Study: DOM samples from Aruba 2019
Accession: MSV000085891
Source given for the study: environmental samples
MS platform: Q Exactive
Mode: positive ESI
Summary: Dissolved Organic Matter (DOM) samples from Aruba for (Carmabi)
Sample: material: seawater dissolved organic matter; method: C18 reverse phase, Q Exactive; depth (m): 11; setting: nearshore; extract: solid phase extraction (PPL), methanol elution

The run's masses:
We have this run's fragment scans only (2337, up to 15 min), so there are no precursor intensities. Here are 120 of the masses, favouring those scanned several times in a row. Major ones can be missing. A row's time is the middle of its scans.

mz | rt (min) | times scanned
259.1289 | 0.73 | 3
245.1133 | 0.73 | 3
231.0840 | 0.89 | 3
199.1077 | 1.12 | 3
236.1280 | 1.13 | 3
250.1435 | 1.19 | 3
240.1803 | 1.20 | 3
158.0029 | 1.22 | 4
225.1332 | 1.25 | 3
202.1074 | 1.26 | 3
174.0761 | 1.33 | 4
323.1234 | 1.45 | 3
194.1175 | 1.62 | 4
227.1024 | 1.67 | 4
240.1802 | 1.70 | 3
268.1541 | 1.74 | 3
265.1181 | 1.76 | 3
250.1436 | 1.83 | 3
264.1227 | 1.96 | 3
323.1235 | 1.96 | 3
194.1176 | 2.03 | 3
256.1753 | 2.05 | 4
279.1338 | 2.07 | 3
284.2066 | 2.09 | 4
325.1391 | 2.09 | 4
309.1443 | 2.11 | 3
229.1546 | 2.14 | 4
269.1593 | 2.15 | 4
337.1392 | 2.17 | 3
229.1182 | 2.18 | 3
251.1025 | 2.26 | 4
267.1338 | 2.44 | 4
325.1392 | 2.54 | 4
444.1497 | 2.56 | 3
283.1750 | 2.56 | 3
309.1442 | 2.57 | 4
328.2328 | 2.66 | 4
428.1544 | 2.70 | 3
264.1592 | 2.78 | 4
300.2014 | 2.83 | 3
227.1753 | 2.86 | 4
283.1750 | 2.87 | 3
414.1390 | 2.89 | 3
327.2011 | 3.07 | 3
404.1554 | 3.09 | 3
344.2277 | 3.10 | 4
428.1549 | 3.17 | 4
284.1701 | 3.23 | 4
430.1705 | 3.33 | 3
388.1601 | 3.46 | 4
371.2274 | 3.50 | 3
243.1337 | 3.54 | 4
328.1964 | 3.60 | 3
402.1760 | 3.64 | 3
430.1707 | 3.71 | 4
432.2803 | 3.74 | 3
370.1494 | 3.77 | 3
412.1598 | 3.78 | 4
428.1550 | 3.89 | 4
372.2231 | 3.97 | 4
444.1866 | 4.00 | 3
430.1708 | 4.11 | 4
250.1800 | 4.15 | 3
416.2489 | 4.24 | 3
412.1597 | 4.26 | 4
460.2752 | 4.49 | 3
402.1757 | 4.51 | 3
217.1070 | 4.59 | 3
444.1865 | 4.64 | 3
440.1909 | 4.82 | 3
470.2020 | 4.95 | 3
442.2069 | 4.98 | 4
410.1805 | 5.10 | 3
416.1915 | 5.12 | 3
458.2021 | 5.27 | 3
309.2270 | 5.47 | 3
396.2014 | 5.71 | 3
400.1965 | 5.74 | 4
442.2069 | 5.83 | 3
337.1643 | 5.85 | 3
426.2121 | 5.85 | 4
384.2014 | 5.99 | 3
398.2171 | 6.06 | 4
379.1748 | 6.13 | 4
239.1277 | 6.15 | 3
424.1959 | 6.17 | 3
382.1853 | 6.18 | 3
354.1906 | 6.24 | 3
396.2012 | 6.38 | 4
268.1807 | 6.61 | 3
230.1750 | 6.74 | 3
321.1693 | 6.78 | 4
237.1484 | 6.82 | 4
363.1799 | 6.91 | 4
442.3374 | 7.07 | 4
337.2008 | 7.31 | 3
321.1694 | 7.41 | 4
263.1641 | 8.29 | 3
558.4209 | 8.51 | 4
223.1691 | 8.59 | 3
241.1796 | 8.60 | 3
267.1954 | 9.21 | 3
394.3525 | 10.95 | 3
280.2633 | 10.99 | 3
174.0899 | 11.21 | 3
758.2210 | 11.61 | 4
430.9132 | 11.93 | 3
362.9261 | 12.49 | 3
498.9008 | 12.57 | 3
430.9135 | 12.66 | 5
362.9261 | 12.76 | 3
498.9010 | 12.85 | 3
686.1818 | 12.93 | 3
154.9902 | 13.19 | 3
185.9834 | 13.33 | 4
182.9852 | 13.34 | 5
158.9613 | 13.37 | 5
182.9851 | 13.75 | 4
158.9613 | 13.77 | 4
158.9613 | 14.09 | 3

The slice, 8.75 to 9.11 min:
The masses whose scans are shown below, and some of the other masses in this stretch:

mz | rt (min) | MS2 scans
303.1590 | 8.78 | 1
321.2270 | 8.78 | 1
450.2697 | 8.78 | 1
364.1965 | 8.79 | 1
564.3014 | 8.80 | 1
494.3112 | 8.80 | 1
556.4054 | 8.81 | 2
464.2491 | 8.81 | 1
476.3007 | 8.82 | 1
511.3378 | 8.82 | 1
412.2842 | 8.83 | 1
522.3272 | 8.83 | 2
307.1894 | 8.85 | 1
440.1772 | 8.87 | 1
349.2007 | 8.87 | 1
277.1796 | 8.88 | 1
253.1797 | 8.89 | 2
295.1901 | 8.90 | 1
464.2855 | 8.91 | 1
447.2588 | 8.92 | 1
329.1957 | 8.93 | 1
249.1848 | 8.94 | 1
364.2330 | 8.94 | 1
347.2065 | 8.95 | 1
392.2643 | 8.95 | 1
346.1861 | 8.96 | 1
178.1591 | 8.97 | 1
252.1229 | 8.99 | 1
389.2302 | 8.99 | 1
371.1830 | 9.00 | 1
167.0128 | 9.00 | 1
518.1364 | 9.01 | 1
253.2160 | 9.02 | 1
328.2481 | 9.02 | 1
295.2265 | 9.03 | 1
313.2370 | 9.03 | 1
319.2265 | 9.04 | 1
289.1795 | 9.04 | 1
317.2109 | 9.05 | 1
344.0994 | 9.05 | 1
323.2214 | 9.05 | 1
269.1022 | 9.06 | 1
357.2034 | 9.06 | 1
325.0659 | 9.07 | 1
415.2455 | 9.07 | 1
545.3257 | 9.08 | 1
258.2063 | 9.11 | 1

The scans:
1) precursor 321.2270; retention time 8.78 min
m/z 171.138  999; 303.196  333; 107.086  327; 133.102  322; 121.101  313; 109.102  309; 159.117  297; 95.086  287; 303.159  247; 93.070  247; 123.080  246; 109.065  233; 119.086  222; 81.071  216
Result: Ion C16H33O6+, likely [M+H]+ of C16H32O6; structure open.
Ranked candidates for C16H32O6 [M+H]+:
- 2-[2-[2-(2-hydroxyethoxy)ethoxy]ethoxy]ethyl octanoate, CCCCCCCC(=O)OCCOCCOCCOCCO (0.23)
- none of these (0.77)

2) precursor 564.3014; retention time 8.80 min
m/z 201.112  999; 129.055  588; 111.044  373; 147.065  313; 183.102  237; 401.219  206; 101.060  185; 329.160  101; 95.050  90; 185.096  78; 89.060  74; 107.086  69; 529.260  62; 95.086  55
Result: Ion C26H46NO12+, likely [M+NH4]+ of C26H42O12; structure open.
Ranked candidates for C26H42O12 [M+NH4]+:
- O=C(O)CCCCC(=O)OCCCCOC(=O)CCCCC(=O)OCCCCOC(=O)CCCCC(=O)O (in silico) (0.18)
- none of these (0.82)

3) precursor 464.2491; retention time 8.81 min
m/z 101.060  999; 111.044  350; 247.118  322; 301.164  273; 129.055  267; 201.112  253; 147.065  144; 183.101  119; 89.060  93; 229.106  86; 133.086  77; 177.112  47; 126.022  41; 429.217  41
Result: Ion C21H38NO10+, likely [M+NH4]+ of C21H34O10; structure open.

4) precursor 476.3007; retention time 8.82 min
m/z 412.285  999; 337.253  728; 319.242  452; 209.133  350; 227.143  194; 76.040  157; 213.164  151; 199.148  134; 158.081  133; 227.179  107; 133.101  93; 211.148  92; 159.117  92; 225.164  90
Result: The ion is C27H42NO6+. Likely class: Steroids and steroid derivatives.

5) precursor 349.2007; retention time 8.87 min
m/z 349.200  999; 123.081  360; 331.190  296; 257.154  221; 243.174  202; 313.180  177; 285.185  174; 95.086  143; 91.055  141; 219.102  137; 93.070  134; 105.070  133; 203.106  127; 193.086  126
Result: The ion is C20H29O5+.

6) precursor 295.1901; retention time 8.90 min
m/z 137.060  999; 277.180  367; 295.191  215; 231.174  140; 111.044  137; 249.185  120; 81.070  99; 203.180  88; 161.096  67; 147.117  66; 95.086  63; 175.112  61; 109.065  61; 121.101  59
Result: Ion C17H27O4+, likely [M+H]+ of C17H26O4; structure open.

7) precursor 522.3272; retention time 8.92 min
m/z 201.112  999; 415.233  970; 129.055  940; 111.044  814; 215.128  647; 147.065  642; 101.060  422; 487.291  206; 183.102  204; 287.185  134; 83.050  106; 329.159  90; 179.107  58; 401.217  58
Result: Ion C25H48NO10+, likely [M+NH4]+ of C25H44O10; structure open.

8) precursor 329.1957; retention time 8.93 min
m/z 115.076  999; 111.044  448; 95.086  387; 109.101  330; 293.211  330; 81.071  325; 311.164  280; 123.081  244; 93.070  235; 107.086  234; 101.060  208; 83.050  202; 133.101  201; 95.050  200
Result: Best ion formula, uncertain: C17H29O6+.

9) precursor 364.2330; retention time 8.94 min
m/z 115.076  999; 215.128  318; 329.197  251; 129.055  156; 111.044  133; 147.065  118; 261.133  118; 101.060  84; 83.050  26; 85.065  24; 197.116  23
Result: Ion C17H34NO7+, likely [M+NH4]+ of C17H30O7; structure open.

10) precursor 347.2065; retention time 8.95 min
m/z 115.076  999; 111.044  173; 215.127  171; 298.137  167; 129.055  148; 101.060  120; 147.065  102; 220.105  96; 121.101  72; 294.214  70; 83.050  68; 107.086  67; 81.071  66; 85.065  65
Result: Comes out with scan 9, and the two masses fit one molecule, C17H30O7, as [M+NH4]+ there and [M+H]+ here. The ion is then C17H31O7+.

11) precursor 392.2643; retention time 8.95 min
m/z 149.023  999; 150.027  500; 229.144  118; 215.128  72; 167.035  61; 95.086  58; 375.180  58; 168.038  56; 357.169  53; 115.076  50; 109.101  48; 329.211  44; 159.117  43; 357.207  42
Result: Small ions: 115.076 C6H11O2+, 95.086 C7H11+.

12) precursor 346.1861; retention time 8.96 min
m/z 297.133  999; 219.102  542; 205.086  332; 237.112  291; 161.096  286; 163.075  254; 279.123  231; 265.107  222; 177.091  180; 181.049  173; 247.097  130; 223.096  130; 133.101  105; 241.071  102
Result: Ion C16H28NO7+, likely [M+NH4]+ of C16H24O7; structure open.

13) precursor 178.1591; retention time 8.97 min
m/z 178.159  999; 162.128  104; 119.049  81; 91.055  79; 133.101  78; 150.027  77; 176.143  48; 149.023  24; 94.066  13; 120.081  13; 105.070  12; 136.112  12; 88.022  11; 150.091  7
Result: Losses from the precursor: C3H6 to 136.112, C2H7N to 133.101. [M+H]+ of C12H19N; best candidate, uncertain: 2,6-Diisopropylaniline, CC(C)c1cccc(C(C)C)c1N. A better scan would help confirm this.
Ranked candidates for C12H19N [M+H]+:
- 2,6-Diisopropylaniline, CC(C)c1cccc(C(C)C)c1N (0.55)
- none of these (0.45)

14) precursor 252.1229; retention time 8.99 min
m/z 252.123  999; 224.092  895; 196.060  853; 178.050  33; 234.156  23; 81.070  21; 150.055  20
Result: Losses from the precursor: C2H4 to 224.092, C4H8 to 196.060. Likely CCOC(=O)c1cc(C(=O)OCC)c(C)nc1C (C13H17NO4, [M+H]+).
Ranked candidates for C13H17NO4 [M+H]+:
- CCOC(=O)c1cc(C(=O)OCC)c(C)nc1C (0.73)
- diethyl 2-ethylpyridine-3,5-dicarboxylate, CCOC(=O)c1cnc(CC)c(C(=O)OCC)c1 (0.08)
- none of these (0.19)

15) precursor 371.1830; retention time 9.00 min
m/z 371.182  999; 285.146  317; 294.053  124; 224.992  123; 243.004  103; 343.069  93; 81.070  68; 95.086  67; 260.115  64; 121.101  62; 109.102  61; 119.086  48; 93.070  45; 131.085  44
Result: The ion is C20H28NaO5+. Another ion of the same compound would help confirm this.

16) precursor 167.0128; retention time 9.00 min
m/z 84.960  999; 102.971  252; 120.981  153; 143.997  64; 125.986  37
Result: Likely inorganic or metal-containing ion.

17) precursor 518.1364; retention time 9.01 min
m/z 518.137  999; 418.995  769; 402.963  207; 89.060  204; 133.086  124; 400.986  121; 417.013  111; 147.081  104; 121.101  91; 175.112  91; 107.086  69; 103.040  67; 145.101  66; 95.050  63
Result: Small ions: 145.101 C11H13+, 133.086 C6H13O3+, 121.101 C9H13+, 107.086 C8H11+, 89.060 C4H9O2+. Possible markers: 133.086 (polyethylene glycol unit), 89.060 (polyethylene glycol unit).

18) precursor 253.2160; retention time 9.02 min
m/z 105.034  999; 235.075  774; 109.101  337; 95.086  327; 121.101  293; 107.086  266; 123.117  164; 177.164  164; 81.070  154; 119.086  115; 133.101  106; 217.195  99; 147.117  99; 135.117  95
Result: The ion is C16H29O2+.

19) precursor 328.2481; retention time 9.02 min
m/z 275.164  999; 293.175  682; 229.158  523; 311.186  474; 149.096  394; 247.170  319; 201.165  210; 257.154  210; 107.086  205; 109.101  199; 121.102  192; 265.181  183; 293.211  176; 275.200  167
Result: Losses from the precursor: H2O + NH3 to 293.211. Best ion formula, uncertain: C18H34NO4+.

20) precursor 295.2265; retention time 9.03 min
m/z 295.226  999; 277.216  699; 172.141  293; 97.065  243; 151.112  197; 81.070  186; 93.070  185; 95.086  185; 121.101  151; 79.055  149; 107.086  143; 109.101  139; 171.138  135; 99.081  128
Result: Losses from the precursor: H2O to 277.216. Ion C18H31O3+, likely [M+H]+ of C18H30O3; structure open.

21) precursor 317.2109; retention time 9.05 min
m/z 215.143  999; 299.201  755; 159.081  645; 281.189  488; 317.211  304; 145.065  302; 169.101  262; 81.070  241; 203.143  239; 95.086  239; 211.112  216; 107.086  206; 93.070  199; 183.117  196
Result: The ion is C20H29O3+.

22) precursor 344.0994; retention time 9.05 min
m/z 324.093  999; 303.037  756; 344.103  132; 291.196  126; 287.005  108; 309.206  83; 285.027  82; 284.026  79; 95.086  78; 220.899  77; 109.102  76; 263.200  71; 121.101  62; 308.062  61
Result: Losses from the precursor: HF to 324.093. Small ions: 121.101 C9H13+, 109.102 C8H13+, 95.086 C7H11+.

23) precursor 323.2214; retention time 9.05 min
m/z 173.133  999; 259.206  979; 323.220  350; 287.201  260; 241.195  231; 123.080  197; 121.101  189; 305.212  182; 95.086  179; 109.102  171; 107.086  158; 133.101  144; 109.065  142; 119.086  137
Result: Ion C19H31O4+, likely [M+H]+ of C19H30O4; structure open.

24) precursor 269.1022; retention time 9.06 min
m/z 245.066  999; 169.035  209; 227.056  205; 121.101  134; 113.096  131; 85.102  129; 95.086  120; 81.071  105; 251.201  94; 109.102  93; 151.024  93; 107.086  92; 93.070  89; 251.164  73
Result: Likely metal adduct ion.

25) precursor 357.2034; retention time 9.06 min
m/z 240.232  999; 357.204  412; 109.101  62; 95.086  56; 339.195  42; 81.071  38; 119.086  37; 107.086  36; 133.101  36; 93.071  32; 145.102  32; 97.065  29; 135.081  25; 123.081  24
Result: Best ion formula, uncertain: C20H30NaO4+. Much of the strong signal is not assigned to this ion.

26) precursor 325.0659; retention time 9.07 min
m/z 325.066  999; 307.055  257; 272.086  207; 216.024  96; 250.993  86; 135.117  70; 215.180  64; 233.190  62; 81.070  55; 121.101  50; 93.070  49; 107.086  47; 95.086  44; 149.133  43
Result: Ion C16H18ClO3S+, likely [M+H]+ of C16H17ClO3S; structure open.

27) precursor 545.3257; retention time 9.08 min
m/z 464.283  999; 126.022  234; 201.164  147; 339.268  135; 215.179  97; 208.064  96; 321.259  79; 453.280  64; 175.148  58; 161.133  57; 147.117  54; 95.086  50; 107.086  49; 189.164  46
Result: Ion C27H49N2O7S+, likely [M+NH4]+ of C27H45NO7S; structure open.
Ranked candidates for C27H45NO7S [M+NH4]+:
- CC(CCC(=O)NCCS(=O)(=O)O)C1CCC2C3C(O)CC4CC(OC=O)CCC4(C)C3CCC12C (in silico) (0.09)
- CC(CCC(=O)NCCS(=O)(=O)O)C1CCC2C3C(OC=O)CC4CC(O)CCC4(C)C3CCC12C (in silico) (0.06)
- none of these (0.85)

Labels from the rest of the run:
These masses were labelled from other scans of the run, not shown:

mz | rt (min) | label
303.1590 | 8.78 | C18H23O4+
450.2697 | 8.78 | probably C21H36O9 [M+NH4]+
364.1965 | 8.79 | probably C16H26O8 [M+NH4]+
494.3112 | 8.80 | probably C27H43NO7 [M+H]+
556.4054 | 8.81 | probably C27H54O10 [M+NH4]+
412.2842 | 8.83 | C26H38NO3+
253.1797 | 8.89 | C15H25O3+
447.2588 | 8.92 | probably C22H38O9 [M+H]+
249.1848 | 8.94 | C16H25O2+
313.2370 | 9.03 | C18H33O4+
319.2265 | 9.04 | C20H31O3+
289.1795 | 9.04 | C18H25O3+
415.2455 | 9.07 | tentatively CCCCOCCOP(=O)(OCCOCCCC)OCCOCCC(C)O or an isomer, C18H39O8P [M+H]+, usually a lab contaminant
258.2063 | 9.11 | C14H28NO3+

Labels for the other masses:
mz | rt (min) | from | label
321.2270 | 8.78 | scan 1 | probably C16H32O6 [M+H]+
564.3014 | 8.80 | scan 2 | probably C26H42O12 [M+NH4]+
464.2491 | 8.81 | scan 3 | probably C21H34O10 [M+NH4]+
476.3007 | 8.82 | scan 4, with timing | probably [M+H-H2O]+ of the molecule that gives 494.3112 (C27H43NO7)
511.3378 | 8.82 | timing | probably [M+NH4]+ of the molecule that gives 494.3112 (C27H43NO7)
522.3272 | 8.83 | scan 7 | probably C25H44O10 [M+NH4]+
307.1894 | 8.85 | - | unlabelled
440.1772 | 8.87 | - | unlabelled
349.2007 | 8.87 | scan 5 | C20H29O5+
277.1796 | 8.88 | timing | probably [M+H-H2O]+ of the molecule that gives 295.1901 (C17H26O4)
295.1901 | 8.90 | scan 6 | probably C17H26O4 [M+H]+
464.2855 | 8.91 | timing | probably [M+NH4]+ of the molecule that gives 447.2588 (C22H38O9)
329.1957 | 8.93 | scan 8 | tentatively C17H29O6+
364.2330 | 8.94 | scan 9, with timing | probably [M+NH4]+ of the molecule that gives 347.2065 (C17H30O7)
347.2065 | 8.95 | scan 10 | probably C17H30O7 [M+H]+
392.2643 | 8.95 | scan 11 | unlabelled
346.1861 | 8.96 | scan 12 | probably C16H24O7 [M+NH4]+
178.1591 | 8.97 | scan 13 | tentatively 2,6-Diisopropylaniline, C12H19N [M+H]+, usually a lab contaminant
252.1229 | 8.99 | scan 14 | likely CCOC(=O)c1cc(C(=O)OCC)c(C)nc1C, C13H17NO4 [M+H]+
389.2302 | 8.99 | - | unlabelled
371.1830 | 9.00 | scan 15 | probably C20H28NaO5+
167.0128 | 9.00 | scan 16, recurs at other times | probably an inorganic or metal-containing ion (perhaps background, or a peak's tail)
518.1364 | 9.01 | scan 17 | unlabelled
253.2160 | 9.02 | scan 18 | C16H29O2+
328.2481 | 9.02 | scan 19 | tentatively C18H34NO4+
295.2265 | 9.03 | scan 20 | probably C18H30O3 [M+H]+
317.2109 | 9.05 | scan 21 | C20H29O3+
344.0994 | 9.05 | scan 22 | unlabelled
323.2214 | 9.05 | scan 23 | probably C19H30O4 [M+H]+
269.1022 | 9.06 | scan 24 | probably a metal adduct ion
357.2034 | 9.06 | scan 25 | tentatively C20H30NaO4+ (the spectrum may be mixed)
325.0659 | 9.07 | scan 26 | probably C16H17ClO3S [M+H]+
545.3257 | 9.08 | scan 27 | probably C27H45NO7S [M+NH4]+

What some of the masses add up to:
- At 8.80 min, 3 masses probably come from one molecule, C27H43NO7: 494.3112 [M+H]+, 511.3378 [M+NH4]+ and 476.3007 [M+H-H2O]+.
- At 8.90 min, 2 masses probably come from one molecule, C17H26O4: 295.1901 [M+H]+ and 277.1796 [M+H-H2O]+.
- At 8.92 min, 2 masses probably come from one molecule, C22H38O9: 447.2588 [M+H]+ and 464.2855 [M+NH4]+.
- At 8.95 min, 2 masses probably come from one molecule, C17H30O7: 347.2065 [M+H]+ and 364.2330 [M+NH4]+.